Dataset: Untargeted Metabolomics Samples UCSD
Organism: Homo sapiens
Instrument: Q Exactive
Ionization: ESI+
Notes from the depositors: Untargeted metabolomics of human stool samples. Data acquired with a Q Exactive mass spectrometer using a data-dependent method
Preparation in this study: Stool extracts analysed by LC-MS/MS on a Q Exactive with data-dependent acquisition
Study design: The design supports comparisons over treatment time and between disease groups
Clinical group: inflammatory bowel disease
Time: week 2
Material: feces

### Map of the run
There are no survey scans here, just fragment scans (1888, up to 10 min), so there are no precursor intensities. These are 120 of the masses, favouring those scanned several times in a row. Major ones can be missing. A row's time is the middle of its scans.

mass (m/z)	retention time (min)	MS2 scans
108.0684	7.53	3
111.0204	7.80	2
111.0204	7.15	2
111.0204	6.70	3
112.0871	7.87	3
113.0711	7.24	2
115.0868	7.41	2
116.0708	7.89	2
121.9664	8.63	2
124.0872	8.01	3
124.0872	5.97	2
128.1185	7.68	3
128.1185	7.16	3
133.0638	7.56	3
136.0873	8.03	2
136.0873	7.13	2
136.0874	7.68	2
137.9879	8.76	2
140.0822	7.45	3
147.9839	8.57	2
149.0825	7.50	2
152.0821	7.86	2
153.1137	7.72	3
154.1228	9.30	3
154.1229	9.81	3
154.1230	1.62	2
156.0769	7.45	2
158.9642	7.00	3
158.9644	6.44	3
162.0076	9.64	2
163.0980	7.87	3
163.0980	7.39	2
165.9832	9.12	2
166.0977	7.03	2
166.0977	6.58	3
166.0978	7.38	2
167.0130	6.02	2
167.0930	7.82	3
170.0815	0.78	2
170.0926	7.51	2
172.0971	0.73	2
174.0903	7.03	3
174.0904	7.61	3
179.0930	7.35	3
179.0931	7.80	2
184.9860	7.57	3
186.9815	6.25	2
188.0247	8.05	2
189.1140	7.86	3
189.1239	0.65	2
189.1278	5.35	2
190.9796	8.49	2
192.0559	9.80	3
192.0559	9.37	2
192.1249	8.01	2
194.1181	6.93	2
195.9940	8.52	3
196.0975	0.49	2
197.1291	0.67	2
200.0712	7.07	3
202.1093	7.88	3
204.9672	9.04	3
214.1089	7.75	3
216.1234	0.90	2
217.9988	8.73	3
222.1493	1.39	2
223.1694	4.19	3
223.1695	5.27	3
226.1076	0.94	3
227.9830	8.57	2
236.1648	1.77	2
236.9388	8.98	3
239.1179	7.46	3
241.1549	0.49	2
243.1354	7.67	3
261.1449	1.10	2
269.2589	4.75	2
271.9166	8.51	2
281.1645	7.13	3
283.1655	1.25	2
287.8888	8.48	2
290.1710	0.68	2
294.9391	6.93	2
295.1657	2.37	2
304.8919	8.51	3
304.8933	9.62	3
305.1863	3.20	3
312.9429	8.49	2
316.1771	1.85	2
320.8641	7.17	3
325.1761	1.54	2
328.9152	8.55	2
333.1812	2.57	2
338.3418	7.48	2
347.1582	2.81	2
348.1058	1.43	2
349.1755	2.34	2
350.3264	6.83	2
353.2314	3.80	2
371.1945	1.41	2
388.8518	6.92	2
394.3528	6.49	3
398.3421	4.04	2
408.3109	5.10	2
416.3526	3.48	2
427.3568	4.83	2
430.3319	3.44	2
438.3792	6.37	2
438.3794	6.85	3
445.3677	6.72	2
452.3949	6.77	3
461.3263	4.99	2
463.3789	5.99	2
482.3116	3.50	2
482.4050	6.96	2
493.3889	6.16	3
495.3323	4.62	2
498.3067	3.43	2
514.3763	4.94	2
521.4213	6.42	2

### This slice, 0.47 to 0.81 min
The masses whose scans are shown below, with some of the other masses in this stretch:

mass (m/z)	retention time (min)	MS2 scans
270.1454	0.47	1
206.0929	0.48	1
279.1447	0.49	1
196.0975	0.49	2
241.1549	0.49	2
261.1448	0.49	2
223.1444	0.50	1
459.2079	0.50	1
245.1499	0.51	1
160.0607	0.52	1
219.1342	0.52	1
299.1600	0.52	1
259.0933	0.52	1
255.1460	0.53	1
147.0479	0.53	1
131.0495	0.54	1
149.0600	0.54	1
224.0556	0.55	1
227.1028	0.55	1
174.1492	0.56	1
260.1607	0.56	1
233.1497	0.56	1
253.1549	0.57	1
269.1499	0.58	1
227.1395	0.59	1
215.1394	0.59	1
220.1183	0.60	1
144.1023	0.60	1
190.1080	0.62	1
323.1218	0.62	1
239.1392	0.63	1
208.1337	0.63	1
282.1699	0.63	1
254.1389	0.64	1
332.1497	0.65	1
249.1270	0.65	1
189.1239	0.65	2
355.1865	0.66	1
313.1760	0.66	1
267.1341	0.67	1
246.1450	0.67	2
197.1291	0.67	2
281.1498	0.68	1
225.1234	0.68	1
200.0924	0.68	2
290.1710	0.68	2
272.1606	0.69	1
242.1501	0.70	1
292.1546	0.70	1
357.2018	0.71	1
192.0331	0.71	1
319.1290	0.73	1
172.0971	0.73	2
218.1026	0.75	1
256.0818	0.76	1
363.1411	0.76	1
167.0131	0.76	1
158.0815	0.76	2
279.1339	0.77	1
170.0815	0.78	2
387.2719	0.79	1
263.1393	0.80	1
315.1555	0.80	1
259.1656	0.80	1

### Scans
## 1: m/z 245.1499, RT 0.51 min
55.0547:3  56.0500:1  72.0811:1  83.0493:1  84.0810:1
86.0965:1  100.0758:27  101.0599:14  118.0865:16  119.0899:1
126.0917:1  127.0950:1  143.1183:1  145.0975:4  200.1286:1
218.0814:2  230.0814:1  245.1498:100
Composition C11H21N2O4+; not identified further.
Peak assignments:
- m/z 55.0547 C4H7+
- m/z 72.0811 C4H10N+
- m/z 83.0493 C5H7O+
- m/z 100.0758 C5H10NO+
- m/z 101.0599 C5H9O2+
- m/z 118.0865 C5H12NO2+
- m/z 145.0975 C6H13N2O2+
- m/z 245.1498 precursor

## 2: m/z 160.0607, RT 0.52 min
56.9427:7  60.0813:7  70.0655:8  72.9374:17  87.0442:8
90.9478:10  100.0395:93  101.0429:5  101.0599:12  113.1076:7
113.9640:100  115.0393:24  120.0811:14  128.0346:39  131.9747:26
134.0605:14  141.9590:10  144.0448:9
C6H10NO4+; most likely C6H9NO4 as [M+H]+. No structure assigned.

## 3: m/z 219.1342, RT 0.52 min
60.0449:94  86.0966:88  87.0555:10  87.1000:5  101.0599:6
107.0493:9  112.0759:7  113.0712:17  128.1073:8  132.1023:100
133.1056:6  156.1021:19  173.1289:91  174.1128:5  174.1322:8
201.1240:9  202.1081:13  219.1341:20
C9H19N2O4+; most likely C9H18N2O4 as [M+H]+. No structure assigned. Class: Carboxylic acids and derivatives.
Structure candidates for C9H18N2O4 [M+H]+, most likely first:
- Ser-Ile, CCC(C)C(NC(=O)C(N)CO)C(=O)O: 0.06
- Serylleucine, CC(C)CC(NC(=O)C(N)CO)C(=O)O: 0.05
- other: 0.89
Peak assignments:
- m/z 60.0449 C2H6NO+
- m/z 86.0966 C5H12N+
- m/z 87.0555 C3H7N2O+
- m/z 101.0599 C5H9O2+
- m/z 107.0493 C7H7O+
- m/z 112.0759 C6H10NO+
- m/z 113.0712 C5H9N2O+
- m/z 128.1073 C7H14NO+ (loss of C2H5NO3)
- m/z 132.1023 C6H14NO2+ (loss of C3H5NO2)
- m/z 156.1021 C8H14NO2+ (loss of CH5NO2)
- m/z 173.1289 C8H17N2O2+ (loss of CH2O2)
- m/z 174.1128 C8H16NO3+ (loss of CH3NO)
- m/z 201.1240 C9H17N2O3+ (loss of H2O)
- m/z 202.1081 C9H16NO4+ (loss of NH3)
- m/z 219.1341 precursor

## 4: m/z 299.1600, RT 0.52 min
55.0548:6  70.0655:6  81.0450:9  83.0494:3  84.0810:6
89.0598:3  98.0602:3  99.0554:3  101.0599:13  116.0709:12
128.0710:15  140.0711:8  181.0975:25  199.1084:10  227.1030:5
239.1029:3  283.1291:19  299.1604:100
Level 4: C14H22N2O5 | [M+H]+.
Peak assignments:
- m/z 55.0548 C4H7+
- m/z 70.0655 C4H8N+
- m/z 81.0450 C4H5N2+
- m/z 84.0810 C5H10N+
- m/z 89.0598 C4H9O2+
- m/z 98.0602 C5H8NO+
- m/z 99.0554 C4H7N2O+
- m/z 101.0599 C5H9O2+
- m/z 116.0709 C5H10NO2+
- m/z 128.0710 C6H10NO2+
- m/z 140.0711 C7H10NO2+
- m/z 181.0975 C9H13N2O2+
- m/z 199.1084 C9H15N2O3+
- m/z 227.1030 C10H15N2O4+ (loss of C4H8O)
- m/z 239.1029 C11H15N2O4+ (loss of C3H8O)
- m/z 283.1291 C13H19N2O5+ (loss of CH4)
- m/z 299.1604 precursor

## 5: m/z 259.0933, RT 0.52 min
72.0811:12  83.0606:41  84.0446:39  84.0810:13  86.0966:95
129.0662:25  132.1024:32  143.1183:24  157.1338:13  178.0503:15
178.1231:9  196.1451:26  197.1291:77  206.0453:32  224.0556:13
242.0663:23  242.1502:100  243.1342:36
Best ion formula, uncertain: C10H15N2O6+.
Peak assignments:
- m/z 72.0811 C4H10N+
- m/z 83.0606 C4H7N2+
- m/z 84.0446 C4H6NO+
- m/z 84.0810 C5H10N+
- m/z 86.0966 C5H12N+
- m/z 129.0662 C5H9N2O2+
- m/z 143.1183 C7H15N2O+
- m/z 178.0503 C9H8NO3+
- m/z 206.0453 C10H8NO4+ (loss of 2 H2O + NH3)
- m/z 224.0556 C10H10NO5+ (loss of H2O + NH3)
- m/z 242.0663 C10H12NO6+ (loss of NH3)

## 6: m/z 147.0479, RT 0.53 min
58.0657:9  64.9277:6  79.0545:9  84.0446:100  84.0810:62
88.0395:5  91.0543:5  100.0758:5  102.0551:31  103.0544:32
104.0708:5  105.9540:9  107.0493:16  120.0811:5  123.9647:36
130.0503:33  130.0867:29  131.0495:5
Low-mass fragments fit 84.0446 C4H6NO+. Often a marker: 84.0446 (glutamate or glutamine fragment); isomers are possible. Formula: undetermined. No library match.

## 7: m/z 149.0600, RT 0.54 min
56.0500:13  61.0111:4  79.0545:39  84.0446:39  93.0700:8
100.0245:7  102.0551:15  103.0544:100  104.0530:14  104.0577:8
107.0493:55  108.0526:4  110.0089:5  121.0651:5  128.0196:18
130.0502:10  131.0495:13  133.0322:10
C9H9O2+; most likely C9H8O2 as [M+H]+. No structure assigned.
Peak assignments:
- m/z 79.0545 C6H7+ (loss of C3H2O2)
- m/z 93.0700 C7H9+ (loss of C2O2)
- m/z 103.0544 C8H7+ (loss of CH2O2)
- m/z 107.0493 C7H7O+ (loss of C2H2O)
- m/z 121.0651 C8H9O+ (loss of CO)
- m/z 131.0495 C9H7O+ (loss of H2O)

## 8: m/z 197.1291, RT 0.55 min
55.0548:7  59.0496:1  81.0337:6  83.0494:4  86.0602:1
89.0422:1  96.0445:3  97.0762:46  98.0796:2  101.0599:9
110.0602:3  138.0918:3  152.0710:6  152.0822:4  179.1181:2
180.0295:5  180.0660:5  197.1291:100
Best ion formula, uncertain: C10H17N2O2+.
Peak assignments:
- m/z 55.0548 C4H7+
- m/z 81.0337 C5H5O+
- m/z 83.0494 C5H7O+
- m/z 96.0445 C5H6NO+
- m/z 97.0762 C5H9N2+
- m/z 101.0599 C5H9O2+ (loss of C5H8N2)
- m/z 110.0602 C6H8NO+ (loss of C4H9NO)
- m/z 138.0918 C8H12NO+ (loss of C2H5NO)
- m/z 152.0710 C8H10NO2+ (loss of C2H7N)
- m/z 179.1181 C10H15N2O+ (loss of H2O)
- m/z 197.1291 precursor

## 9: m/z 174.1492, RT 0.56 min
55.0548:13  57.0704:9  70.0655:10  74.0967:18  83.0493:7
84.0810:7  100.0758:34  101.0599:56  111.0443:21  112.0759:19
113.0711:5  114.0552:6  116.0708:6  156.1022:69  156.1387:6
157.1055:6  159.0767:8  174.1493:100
C9H20NO2+; most likely C9H19NO2 as [M+H]+. No structure assigned.
Peak assignments:
- m/z 55.0548 C4H7+
- m/z 57.0704 C4H9+
- m/z 70.0655 C4H8N+
- m/z 74.0967 C4H12N+
- m/z 83.0493 C5H7O+
- m/z 84.0810 C5H10N+ (loss of C4H10O2)
- m/z 100.0758 C5H10NO+ (loss of C4H10O)
- m/z 101.0599 C5H9O2+ (loss of C4H11N)
- m/z 112.0759 C6H10NO+
- m/z 116.0708 C5H10NO2+ (loss of C4H10)
- m/z 156.1387 C9H18NO+ (loss of H2O)
- m/z 174.1493 precursor

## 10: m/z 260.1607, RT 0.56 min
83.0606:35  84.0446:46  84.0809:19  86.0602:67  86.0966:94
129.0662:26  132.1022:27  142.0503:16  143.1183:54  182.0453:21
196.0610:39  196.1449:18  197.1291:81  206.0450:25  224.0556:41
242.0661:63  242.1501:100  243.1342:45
C11H22N3O4+; most likely C11H21N3O4 as [M+H]+. No structure assigned. Class: Carboxylic acids and derivatives.
Peak assignments:
- m/z 83.0606 C4H7N2+
- m/z 84.0446 C4H6NO+
- m/z 84.0809 C5H10N+
- m/z 86.0602 C4H8NO+
- m/z 86.0966 C5H12N+
- m/z 129.0662 C5H9N2O2+
- m/z 132.1022 C6H14NO2+
- m/z 142.0503 C6H8NO3+
- m/z 143.1183 C7H15N2O+
- m/z 196.1449 C10H18N3O+ (loss of CH2O2 + H2O)
- m/z 197.1291 C10H17N2O2+ (loss of CH5NO2)
- m/z 242.1501 C11H20N3O3+ (loss of H2O)
- m/z 243.1342 C11H19N2O4+ (loss of NH3)

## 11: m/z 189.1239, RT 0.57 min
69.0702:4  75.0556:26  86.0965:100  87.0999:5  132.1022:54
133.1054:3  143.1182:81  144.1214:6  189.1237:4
C8H17N2O3+; most likely C8H16N2O3 as [M+H]+. No structure assigned. Class: Carboxylic acids and derivatives.
Structure candidates for C8H16N2O3 [M+H]+, most likely first:
- Gly-Ile, CCC(C)C(NC(=O)CN)C(=O)O: 0.15
- Gly-Leu, CC(C)CC(NC(=O)CN)C(=O)O: 0.12
- other: 0.73
Peak assignments:
- m/z 69.0702 C5H9+
- m/z 75.0556 C2H7N2O+
- m/z 86.0965 C5H12N+
- m/z 132.1022 C6H14NO2+ (loss of C2H3NO)
- m/z 143.1182 C7H15N2O+ (loss of CH2O2)
- m/z 189.1237 precursor

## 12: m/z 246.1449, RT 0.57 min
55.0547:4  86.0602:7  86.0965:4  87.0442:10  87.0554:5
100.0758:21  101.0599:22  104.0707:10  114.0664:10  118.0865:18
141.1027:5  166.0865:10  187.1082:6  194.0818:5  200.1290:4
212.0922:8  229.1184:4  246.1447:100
C10H20N3O4+; most likely C10H19N3O4 as [M+H]+. No structure assigned. Class: Carboxylic acids and derivatives.
Structure candidates for C10H19N3O4 [M+H]+, most likely first:
- Asparaginyl-Isoleucine, CCC(C)C(NC(=O)C(N)CC(N)=O)C(=O)O: 0.06
- Asn-Leu, CC(C)CC(NC(=O)C(N)CC(N)=O)C(=O)O: 0.05
- other: 0.89
Peak assignments:
- m/z 55.0547 C4H7+
- m/z 86.0602 C4H8NO+
- m/z 86.0965 C5H12N+
- m/z 87.0442 C4H7O2+
- m/z 87.0554 C3H7N2O+
- m/z 100.0758 C5H10NO+
- m/z 101.0599 C5H9O2+
- m/z 104.0707 C4H10NO2+
- m/z 114.0664 C4H8N3O+
- m/z 118.0865 C5H12NO2+
- m/z 141.1027 C7H13N2O+
- m/z 166.0865 C9H12NO2+
- m/z 187.1082 C8H15N2O3+ (loss of C2H5NO)
- m/z 229.1184 C10H17N2O4+ (loss of NH3)
- m/z 246.1447 precursor

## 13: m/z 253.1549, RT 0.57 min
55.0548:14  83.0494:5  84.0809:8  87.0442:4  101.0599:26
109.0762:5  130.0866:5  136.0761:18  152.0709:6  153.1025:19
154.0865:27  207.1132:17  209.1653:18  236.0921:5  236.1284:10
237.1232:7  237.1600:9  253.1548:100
Best ion formula, uncertain: C13H21N2O3+.
Peak assignments:
- m/z 55.0548 C4H7+
- m/z 83.0494 C5H7O+
- m/z 84.0809 C5H10N+
- m/z 87.0442 C4H7O2+
- m/z 101.0599 C5H9O2+
- m/z 109.0762 C6H9N2+
- m/z 130.0866 C6H12NO2+
- m/z 136.0761 C8H10NO+
- m/z 152.0709 C8H10NO2+
- m/z 153.1025 C8H13N2O+
- m/z 154.0865 C8H12NO2+ (loss of C5H9NO)
- m/z 207.1132 C11H15N2O2+ (loss of C2H6O)
- m/z 209.1653 C12H21N2O+ (loss of CO2)
- m/z 236.1284 C13H18NO3+ (loss of NH3)
- m/z 237.1232 C12H17N2O3+ (loss of CH4)
- m/z 253.1548 precursor

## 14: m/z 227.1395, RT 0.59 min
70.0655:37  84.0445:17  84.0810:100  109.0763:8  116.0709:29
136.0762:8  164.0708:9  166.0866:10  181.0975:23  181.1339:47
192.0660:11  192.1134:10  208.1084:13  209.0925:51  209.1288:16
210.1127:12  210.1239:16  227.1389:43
C11H19N2O3+; most likely C11H18N2O3 as [M+H]+. No structure assigned. Class: Carboxylic acids and derivatives.
Peak assignments:
- m/z 70.0655 C4H8N+
- m/z 84.0445 C4H6NO+
- m/z 84.0810 C5H10N+
- m/z 109.0763 C6H9N2+
- m/z 116.0709 C5H10NO2+
- m/z 136.0762 C8H10NO+ (loss of C3H9NO2)
- m/z 164.0708 C9H10NO2+
- m/z 166.0866 C9H12NO2+ (loss of C2H7NO)
- m/z 181.0975 C9H13N2O2+ (loss of C2H6O)
- m/z 181.1339 C10H17N2O+ (loss of CH2O2)
- m/z 209.1288 C11H17N2O2+ (loss of H2O)
- m/z 210.1127 C11H16NO3+ (loss of NH3)
- m/z 227.1389 precursor

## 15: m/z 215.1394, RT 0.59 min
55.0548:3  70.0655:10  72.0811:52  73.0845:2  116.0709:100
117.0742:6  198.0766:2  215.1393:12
Level 2: Valylproline | C10H18N2O3 | [M+H]+ | CC(C)C(N)C(=O)N1CCCC1C(=O)O.
Peak assignments:
- m/z 55.0548 C4H7+
- m/z 70.0655 C4H8N+ pyrrolinium (proline/pyrrolidine immonium)
- m/z 72.0811 C4H10N+ valine immonium
- m/z 116.0709 C5H10NO2+ (piece *N1CCCC1C(=O)O)
- m/z 215.1393 precursor

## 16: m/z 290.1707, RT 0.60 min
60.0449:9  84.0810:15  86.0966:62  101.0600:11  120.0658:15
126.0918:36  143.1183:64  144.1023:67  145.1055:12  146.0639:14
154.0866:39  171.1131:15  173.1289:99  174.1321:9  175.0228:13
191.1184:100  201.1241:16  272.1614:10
C12H24N3O5+; most likely C12H23N3O5 as [M+H]+. No structure assigned.
Peak assignments:
- m/z 60.0449 C2H6NO+
- m/z 84.0810 C5H10N+
- m/z 86.0966 C5H12N+
- m/z 101.0600 C5H9O2+
- m/z 120.0658 C4H10NO3+
- m/z 126.0918 C7H12NO+
- m/z 143.1183 C7H15N2O+
- m/z 144.1023 C7H14NO2+
- m/z 154.0866 C8H12NO2+
- m/z 171.1131 C8H15N2O2+
- m/z 173.1289 C8H17N2O2+
- m/z 191.1184 C11H15N2O+
- m/z 201.1241 C9H17N2O3+ (loss of C3H7NO2)
- m/z 272.1614 C12H22N3O4+ (loss of H2O)

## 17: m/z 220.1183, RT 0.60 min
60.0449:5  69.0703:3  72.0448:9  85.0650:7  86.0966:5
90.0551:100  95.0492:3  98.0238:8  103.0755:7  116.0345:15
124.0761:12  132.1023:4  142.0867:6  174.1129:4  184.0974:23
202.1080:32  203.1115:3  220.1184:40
Level 2: pantothenic acid | C9H17NO5 | [M+H]+ | CC(C)(CO)C(O)C(=O)NCCC(=O)O.
Peak assignments:
- m/z 69.0703 C5H9+
- m/z 72.0448 C3H6NO+
- m/z 85.0650 C5H9O+
- m/z 86.0966 C5H12N+
- m/z 90.0551 C3H8NO2+
- m/z 95.0492 C6H7O+
- m/z 98.0238 C4H4NO2+
- m/z 103.0755 C5H11O2+ (piece *C(O)C(C)(C)CO)
- m/z 116.0345 C4H6NO3+ (piece *C(=O)NCCC(=O)O)
- m/z 124.0761 C7H10NO+
- m/z 142.0867 C7H12NO2+ (loss of C2H6O3)
- m/z 174.1129 C8H16NO3+ (loss of CH2O2)
- m/z 184.0974 C9H14NO3+ (loss of 2 H2O)
- m/z 202.1080 C9H16NO4+ (loss of H2O)
- m/z 220.1184 precursor

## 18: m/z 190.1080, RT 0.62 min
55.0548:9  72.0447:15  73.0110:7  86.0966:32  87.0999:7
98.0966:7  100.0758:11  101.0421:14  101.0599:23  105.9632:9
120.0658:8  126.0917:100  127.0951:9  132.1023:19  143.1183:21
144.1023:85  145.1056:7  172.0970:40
Composition C8H16NO4+; not identified further. Class: Carboxylic acids and derivatives.
Peak assignments:
- m/z 55.0548 C4H7+
- m/z 72.0447 C3H6NO+
- m/z 86.0966 C5H12N+
- m/z 98.0966 C6H12N+ (loss of C2H4O4)
- m/z 100.0758 C5H10NO+ (loss of C3H6O3)
- m/z 101.0599 C5H9O2+ (loss of C3H7NO2)
- m/z 120.0658 C4H10NO3+ (loss of C4H6O)
- m/z 126.0917 C7H12NO+ (loss of CH2O2 + H2O)
- m/z 132.1023 C6H14NO2+ (loss of C2H2O2)
- m/z 144.1023 C7H14NO2+ (loss of CH2O2)
- m/z 172.0970 C8H14NO3+ (loss of H2O)

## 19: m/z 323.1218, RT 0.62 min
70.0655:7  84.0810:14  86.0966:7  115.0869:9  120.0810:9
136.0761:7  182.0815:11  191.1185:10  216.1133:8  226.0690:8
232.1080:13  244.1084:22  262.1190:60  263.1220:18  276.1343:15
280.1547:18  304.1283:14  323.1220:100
Best ion formula, uncertain: C13H20N2NaO6+. This ion alone may not settle the call.

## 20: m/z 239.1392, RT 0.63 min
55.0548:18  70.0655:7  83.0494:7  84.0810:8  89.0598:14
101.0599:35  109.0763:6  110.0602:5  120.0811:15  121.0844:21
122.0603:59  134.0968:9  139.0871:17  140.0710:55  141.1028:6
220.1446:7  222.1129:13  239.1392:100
Composition C12H19N2O3+; not identified further.
Peak assignments:
- m/z 55.0548 C4H7+
- m/z 70.0655 C4H8N+
- m/z 83.0494 C5H7O+
- m/z 84.0810 C5H10N+
- m/z 101.0599 C5H9O2+
- m/z 109.0763 C6H9N2+
- m/z 110.0602 C6H8NO+
- m/z 120.0811 C8H10N+
- m/z 122.0603 C7H8NO+
- m/z 134.0968 C9H12N+
- m/z 139.0871 C7H11N2O+
- m/z 140.0710 C7H10NO2+ (loss of C5H9NO)
- m/z 141.1028 C7H13N2O+ (loss of C5H6O2)
- m/z 222.1129 C12H16NO3+ (loss of NH3)
- m/z 239.1392 precursor

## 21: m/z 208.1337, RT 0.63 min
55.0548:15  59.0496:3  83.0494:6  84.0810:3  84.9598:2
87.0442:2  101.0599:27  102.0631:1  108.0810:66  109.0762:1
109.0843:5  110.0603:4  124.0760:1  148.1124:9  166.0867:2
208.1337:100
Composition C12H18NO2+; not identified further.
Peak assignments:
- m/z 55.0548 C4H7+
- m/z 59.0496 C3H7O+
- m/z 83.0494 C5H7O+
- m/z 84.0810 C5H10N+
- m/z 101.0599 C5H9O2+
- m/z 108.0810 C7H10N+
- m/z 110.0603 C6H8NO+ (loss of C6H10O)
- m/z 148.1124 C10H14N+ (loss of C2H4O2)
- m/z 208.1337 precursor

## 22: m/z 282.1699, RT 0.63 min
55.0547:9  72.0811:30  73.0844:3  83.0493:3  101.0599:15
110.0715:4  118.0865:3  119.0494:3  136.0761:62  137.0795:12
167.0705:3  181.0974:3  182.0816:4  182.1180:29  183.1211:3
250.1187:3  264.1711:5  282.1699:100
Candidate ion formulas, none certain: C15H24NO4+, score 0.51. Under C15H24NO4+: assigned product ions: 182.1180 C10H16NO2+, 182.0816 C9H12NO3+, 167.0705 C9H11O3+, 136.0761 C8H10NO+, 119.0494 C8H7O+, 118.0865 C5H12NO2+, 101.0599 C5H9O2+, 83.0493 C5H7O+, 72.0811 C4H10N+, 55.0547 C4H7+. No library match.

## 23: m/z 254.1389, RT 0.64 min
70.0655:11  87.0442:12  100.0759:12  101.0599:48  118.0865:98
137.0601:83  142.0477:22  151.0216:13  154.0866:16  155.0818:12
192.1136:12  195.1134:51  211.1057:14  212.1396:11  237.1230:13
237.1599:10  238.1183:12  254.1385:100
C13H20NO4+; most likely C13H19NO4 as [M+H]+. No structure assigned.
Peak assignments:
- m/z 70.0655 C4H8N+
- m/z 87.0442 C4H7O2+
- m/z 100.0759 C5H10NO+
- m/z 101.0599 C5H9O2+
- m/z 118.0865 C5H12NO2+
- m/z 137.0601 C8H9O2+
- m/z 154.0866 C8H12NO2+
- m/z 254.1385 precursor

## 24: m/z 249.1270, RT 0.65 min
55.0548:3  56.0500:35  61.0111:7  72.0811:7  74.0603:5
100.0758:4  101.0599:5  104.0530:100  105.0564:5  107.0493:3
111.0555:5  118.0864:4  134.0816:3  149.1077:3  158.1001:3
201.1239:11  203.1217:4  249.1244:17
Level 2: met-val | C10H20N2O3S | [M+H]+ | CSCCC(N)C(=O)NC(C(=O)O)C(C)C. Class: Organic acids and derivatives / Carboxylic acids and derivatives.
Peak assignments:
- m/z 55.0548 C4H7+
- m/z 56.0500 C3H6N+
- m/z 61.0111 C2H5S+
- m/z 72.0811 C4H10N+ valine immonium
- m/z 74.0603 C3H8NO+
- m/z 104.0530 C4H10NS+ (piece *C(N)CCSC)
- m/z 118.0864 C5H12NO2+ (piece *NC(C(=O)O)C(C)C)
- m/z 158.1001 C8H16NS+ (loss of C2H5NO3)
- m/z 201.1239 C9H17N2O3+ (loss of CH4S)
- m/z 203.1217 C9H19N2OS+ (loss of CH2O2)
- m/z 249.1244 precursor

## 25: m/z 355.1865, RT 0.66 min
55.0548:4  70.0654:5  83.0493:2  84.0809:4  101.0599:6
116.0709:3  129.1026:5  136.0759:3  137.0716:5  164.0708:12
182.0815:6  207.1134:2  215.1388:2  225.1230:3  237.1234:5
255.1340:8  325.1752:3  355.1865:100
Formula C17H26N2O6 ([M+H]+), rings plus double bonds: 6. No structure assigned.
Peak assignments:
- m/z 55.0548 C4H7+
- m/z 70.0654 C4H8N+
- m/z 83.0493 C5H7O+
- m/z 84.0809 C5H10N+
- m/z 101.0599 C5H9O2+
- m/z 116.0709 C5H10NO2+
- m/z 129.1026 C6H13N2O+
- m/z 136.0759 C8H10NO+
- m/z 137.0716 C7H9N2O+
- m/z 164.0708 C9H10NO2+
- m/z 182.0815 C9H12NO3+
- m/z 207.1134 C11H15N2O2+
- m/z 215.1388 C10H19N2O3+
- m/z 225.1230 C11H17N2O3+
- m/z 237.1234 C12H17N2O3+
- m/z 255.1340 C12H19N2O4+
- m/z 325.1752 C16H25N2O5+ (loss of CH2O)
- m/z 355.1865 precursor

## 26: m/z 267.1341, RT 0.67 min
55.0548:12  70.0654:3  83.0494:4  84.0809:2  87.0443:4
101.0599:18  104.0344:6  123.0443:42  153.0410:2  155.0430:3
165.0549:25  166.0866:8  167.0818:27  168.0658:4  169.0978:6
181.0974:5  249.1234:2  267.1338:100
Composition C13H19N2O4+; not identified further. This ion alone may not settle the call.
Peak assignments:
- m/z 55.0548 C4H7+
- m/z 70.0654 C4H8N+
- m/z 83.0494 C5H7O+
- m/z 84.0809 C5H10N+
- m/z 87.0443 C4H7O2+
- m/z 101.0599 C5H9O2+
- m/z 104.0344 C3H6NO3+
- m/z 123.0443 C7H7O2+
- m/z 165.0549 C9H9O3+
- m/z 166.0866 C9H12NO2+
- m/z 167.0818 C8H11N2O2+
- m/z 168.0658 C8H10NO3+ (loss of C5H9NO)
- m/z 169.0978 C8H13N2O2+ (loss of C5H6O2)
- m/z 181.0974 C9H13N2O2+ (loss of C4H6O2)
- m/z 249.1234 C13H17N2O3+ (loss of H2O)
- m/z 267.1338 precursor

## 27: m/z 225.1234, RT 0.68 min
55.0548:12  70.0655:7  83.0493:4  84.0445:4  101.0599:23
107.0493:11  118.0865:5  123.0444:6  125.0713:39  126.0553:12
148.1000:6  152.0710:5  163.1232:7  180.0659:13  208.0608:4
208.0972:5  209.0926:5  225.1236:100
Best ion formula, uncertain: C11H17N2O3+.
Peak assignments:
- m/z 55.0548 C4H7+
- m/z 70.0655 C4H8N+
- m/z 83.0493 C5H7O+
- m/z 84.0445 C4H6NO+
- m/z 101.0599 C5H9O2+
- m/z 107.0493 C7H7O+
- m/z 118.0865 C5H12NO2+
- m/z 123.0444 C7H7O2+
- m/z 125.0713 C6H9N2O+
- m/z 126.0553 C6H8NO2+ (loss of C5H9NO)
- m/z 148.1000 C9H12N2+•
- m/z 152.0710 C8H10NO2+ (loss of C3H7NO)
- m/z 163.1232 C10H15N2+ (loss of CH2O3)
- m/z 180.0659 C9H10NO3+ (loss of C2H7N)
- m/z 208.0972 C11H14NO3+ (loss of NH3)
- m/z 209.0926 C10H13N2O3+ (loss of CH4)
- m/z 225.1236 precursor

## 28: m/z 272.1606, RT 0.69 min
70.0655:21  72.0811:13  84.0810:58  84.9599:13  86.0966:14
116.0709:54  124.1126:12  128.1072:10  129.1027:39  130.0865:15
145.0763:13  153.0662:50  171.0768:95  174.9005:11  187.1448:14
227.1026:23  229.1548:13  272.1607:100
Appears at about the same time as scan 16, and together they fit one molecule, C12H23N3O5, as [M+H]+ there and [M+H-H2O]+ here. The ion is then C12H22N3O4+.
Structure candidates for C12H21N3O4 [M+H]+, most likely first:
- Gly-Val-Pro, CC(C)C(NC(=O)CN)C(=O)N1CCCC1C(=O)O: 0.13
- CCC(C)C(NC(N)=O)C(=O)N1CCCC1C(=O)O (in silico): 0.04
- other: 0.83
Peak assignments:
- m/z 70.0655 C4H8N+
- m/z 72.0811 C4H10N+
- m/z 84.0810 C5H10N+
- m/z 86.0966 C5H12N+
- m/z 116.0709 C5H10NO2+
- m/z 124.1126 C8H14N+
- m/z 128.1072 C7H14NO+
- m/z 129.1027 C6H13N2O+
- m/z 130.0865 C6H12NO2+
- m/z 145.0763 C9H9N2+
- m/z 153.0662 C7H9N2O2+
- m/z 171.0768 C7H11N2O3+
- m/z 187.1448 C9H19N2O2+ (loss of C3H3NO2)
- m/z 227.1026 C10H15N2O4+ (loss of C2H7N)
- m/z 229.1548 C11H21N2O3+ (loss of HNCO)
- m/z 272.1607 precursor

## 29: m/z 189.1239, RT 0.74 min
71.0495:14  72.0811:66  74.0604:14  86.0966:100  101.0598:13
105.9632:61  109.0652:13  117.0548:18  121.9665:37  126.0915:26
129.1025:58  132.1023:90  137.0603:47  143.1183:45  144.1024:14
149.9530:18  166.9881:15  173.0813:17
C8H17N2O3+; most likely C8H16N2O3 as [M+H]+. No structure assigned. Class: Carboxylic acids and derivatives.
Peak assignments:
- m/z 71.0495 C4H7O+
- m/z 72.0811 C4H10N+
- m/z 74.0604 C3H8NO+
- m/z 86.0966 C5H12N+
- m/z 101.0598 C5H9O2+ (loss of C3H8N2O)
- m/z 109.0652 C7H9O+
- m/z 117.0548 C5H9O3+ (loss of C3H8N2)
- m/z 126.0915 C7H12NO+ (loss of CH5NO2)
- m/z 129.1025 C6H13N2O+ (loss of C2H4O2)
- m/z 132.1023 C6H14NO2+ (loss of C2H3NO)
- m/z 143.1183 C7H15N2O+ (loss of CH2O2)
- m/z 144.1024 C7H14NO2+ (loss of CH3NO)

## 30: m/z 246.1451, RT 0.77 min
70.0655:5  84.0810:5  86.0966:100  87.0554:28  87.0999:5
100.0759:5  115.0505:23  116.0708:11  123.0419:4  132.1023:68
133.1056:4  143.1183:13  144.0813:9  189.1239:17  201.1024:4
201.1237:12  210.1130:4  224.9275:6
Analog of H-Gly-Gly-Pro-OH (NCC(=O)NCC(=O)N1CCCC1C(=O)O); mass difference +16.0313, +CH4. Likely C10H19N3O4, observed as [M+H]+. The link is tentative.
Peak assignments:
- m/z 70.0655 C4H8N+
- m/z 84.0810 C5H10N+
- m/z 86.0966 C5H12N+
- m/z 87.0554 C3H7N2O+
- m/z 115.0505 C4H7N2O2+
- m/z 116.0708 C5H10NO2+
- m/z 132.1023 C6H14NO2+
- m/z 143.1183 C7H15N2O+
- m/z 189.1239 C8H17N2O3+ (loss of C2H3NO)
- m/z 201.1237 C9H17N2O3+ (loss of CH3NO)

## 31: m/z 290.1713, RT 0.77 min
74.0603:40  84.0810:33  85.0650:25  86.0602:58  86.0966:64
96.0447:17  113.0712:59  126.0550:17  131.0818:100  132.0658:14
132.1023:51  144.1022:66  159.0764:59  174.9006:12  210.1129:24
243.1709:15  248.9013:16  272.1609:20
C12H24N3O5+; most likely C12H23N3O5 as [M+H]+. No structure assigned. Class: Carboxylic acids and derivatives.
Structure candidates for C12H23N3O5 [M+H]+, most likely first:
- Gly-Thr-Leu, CC(C)CC(NC(=O)C(NC(=O)CN)C(C)O)C(=O)O: 0.14
- Gly-Thr-Ile, CCC(C)C(NC(=O)C(NC(=O)CN)C(C)O)C(=O)O: 0.03
- other: 0.83
Peak assignments:
- m/z 74.0603 C3H8NO+
- m/z 84.0810 C5H10N+
- m/z 85.0650 C5H9O+
- m/z 86.0602 C4H8NO+
- m/z 86.0966 C5H12N+
- m/z 96.0447 C5H6NO+
- m/z 113.0712 C5H9N2O+
- m/z 126.0550 C6H8NO2+
- m/z 131.0818 C5H11N2O2+
- m/z 132.0658 C5H10NO3+
- m/z 132.1023 C6H14NO2+
- m/z 144.1022 C7H14NO2+
- m/z 159.0764 C6H11N2O3+
- m/z 210.1129 C11H16NO3+
- m/z 272.1609 C12H22N3O4+ (loss of H2O)

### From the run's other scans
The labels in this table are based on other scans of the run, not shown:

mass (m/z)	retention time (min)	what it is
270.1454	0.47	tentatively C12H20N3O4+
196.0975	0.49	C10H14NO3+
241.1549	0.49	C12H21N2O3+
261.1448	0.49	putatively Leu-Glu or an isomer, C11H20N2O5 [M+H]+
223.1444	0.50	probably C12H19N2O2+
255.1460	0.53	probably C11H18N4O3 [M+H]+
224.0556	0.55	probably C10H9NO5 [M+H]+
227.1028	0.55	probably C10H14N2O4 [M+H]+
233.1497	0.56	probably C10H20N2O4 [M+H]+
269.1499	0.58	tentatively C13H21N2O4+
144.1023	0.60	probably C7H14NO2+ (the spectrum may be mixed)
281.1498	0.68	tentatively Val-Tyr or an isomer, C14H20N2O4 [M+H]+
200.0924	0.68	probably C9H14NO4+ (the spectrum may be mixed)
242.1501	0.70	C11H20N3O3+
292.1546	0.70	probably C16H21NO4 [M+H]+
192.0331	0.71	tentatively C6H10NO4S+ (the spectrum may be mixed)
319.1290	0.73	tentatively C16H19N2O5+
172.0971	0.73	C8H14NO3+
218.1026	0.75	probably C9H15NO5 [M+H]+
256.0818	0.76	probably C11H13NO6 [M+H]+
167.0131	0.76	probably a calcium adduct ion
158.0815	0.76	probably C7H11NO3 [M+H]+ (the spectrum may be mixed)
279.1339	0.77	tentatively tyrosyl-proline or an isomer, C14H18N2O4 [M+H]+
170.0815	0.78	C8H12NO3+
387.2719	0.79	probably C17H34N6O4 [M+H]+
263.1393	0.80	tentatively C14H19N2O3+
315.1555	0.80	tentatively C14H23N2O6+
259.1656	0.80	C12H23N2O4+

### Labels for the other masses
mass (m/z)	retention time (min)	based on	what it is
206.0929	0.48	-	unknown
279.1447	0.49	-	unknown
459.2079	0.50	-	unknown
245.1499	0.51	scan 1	C11H21N2O4+
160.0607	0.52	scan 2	probably C6H9NO4 [M+H]+
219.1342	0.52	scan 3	probably C9H18N2O4 [M+H]+
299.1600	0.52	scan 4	probably C14H22N2O5 [M+H]+
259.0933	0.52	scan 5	tentatively C10H15N2O6+
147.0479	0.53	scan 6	unknown
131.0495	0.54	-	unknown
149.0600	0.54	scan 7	probably C9H8O2 [M+H]+
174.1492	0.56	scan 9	probably C9H19NO2 [M+H]+
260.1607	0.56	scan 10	probably C11H21N3O4 [M+H]+
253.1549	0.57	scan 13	tentatively C13H21N2O3+
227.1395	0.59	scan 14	probably C11H18N2O3 [M+H]+
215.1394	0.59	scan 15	putatively Valylproline, C10H18N2O3 [M+H]+
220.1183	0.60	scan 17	putatively pantothenic acid, C9H17NO5 [M+H]+
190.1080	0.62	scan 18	C8H16NO4+
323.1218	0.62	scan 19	tentatively C13H20N2NaO6+
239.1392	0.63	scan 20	C12H19N2O3+
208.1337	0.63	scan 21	C12H18NO2+
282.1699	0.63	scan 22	unknown
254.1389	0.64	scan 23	probably C13H19NO4 [M+H]+
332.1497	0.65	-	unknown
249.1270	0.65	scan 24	putatively met-val, C10H20N2O3S [M+H]+
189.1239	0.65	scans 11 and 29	probably C8H16N2O3 [M+H]+
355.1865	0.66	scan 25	probably C17H26N2O6 [M+H]+
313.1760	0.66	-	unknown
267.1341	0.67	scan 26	probably C13H19N2O4+
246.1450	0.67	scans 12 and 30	probably C10H19N3O4 [M+H]+
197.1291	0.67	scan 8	tentatively C10H17N2O2+
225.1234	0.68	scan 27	tentatively C11H17N2O3+
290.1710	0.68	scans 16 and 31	probably C12H23N3O5 [M+H]+
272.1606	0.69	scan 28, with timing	probably [M+H-H2O]+ of the molecule that gives 290.1710 (C12H23N3O5)
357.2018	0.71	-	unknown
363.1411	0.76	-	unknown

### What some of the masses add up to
- At 0.68 min, 2 masses probably come from one molecule, C12H23N3O5: 290.1710 [M+H]+ and 272.1606 [M+H-H2O]+.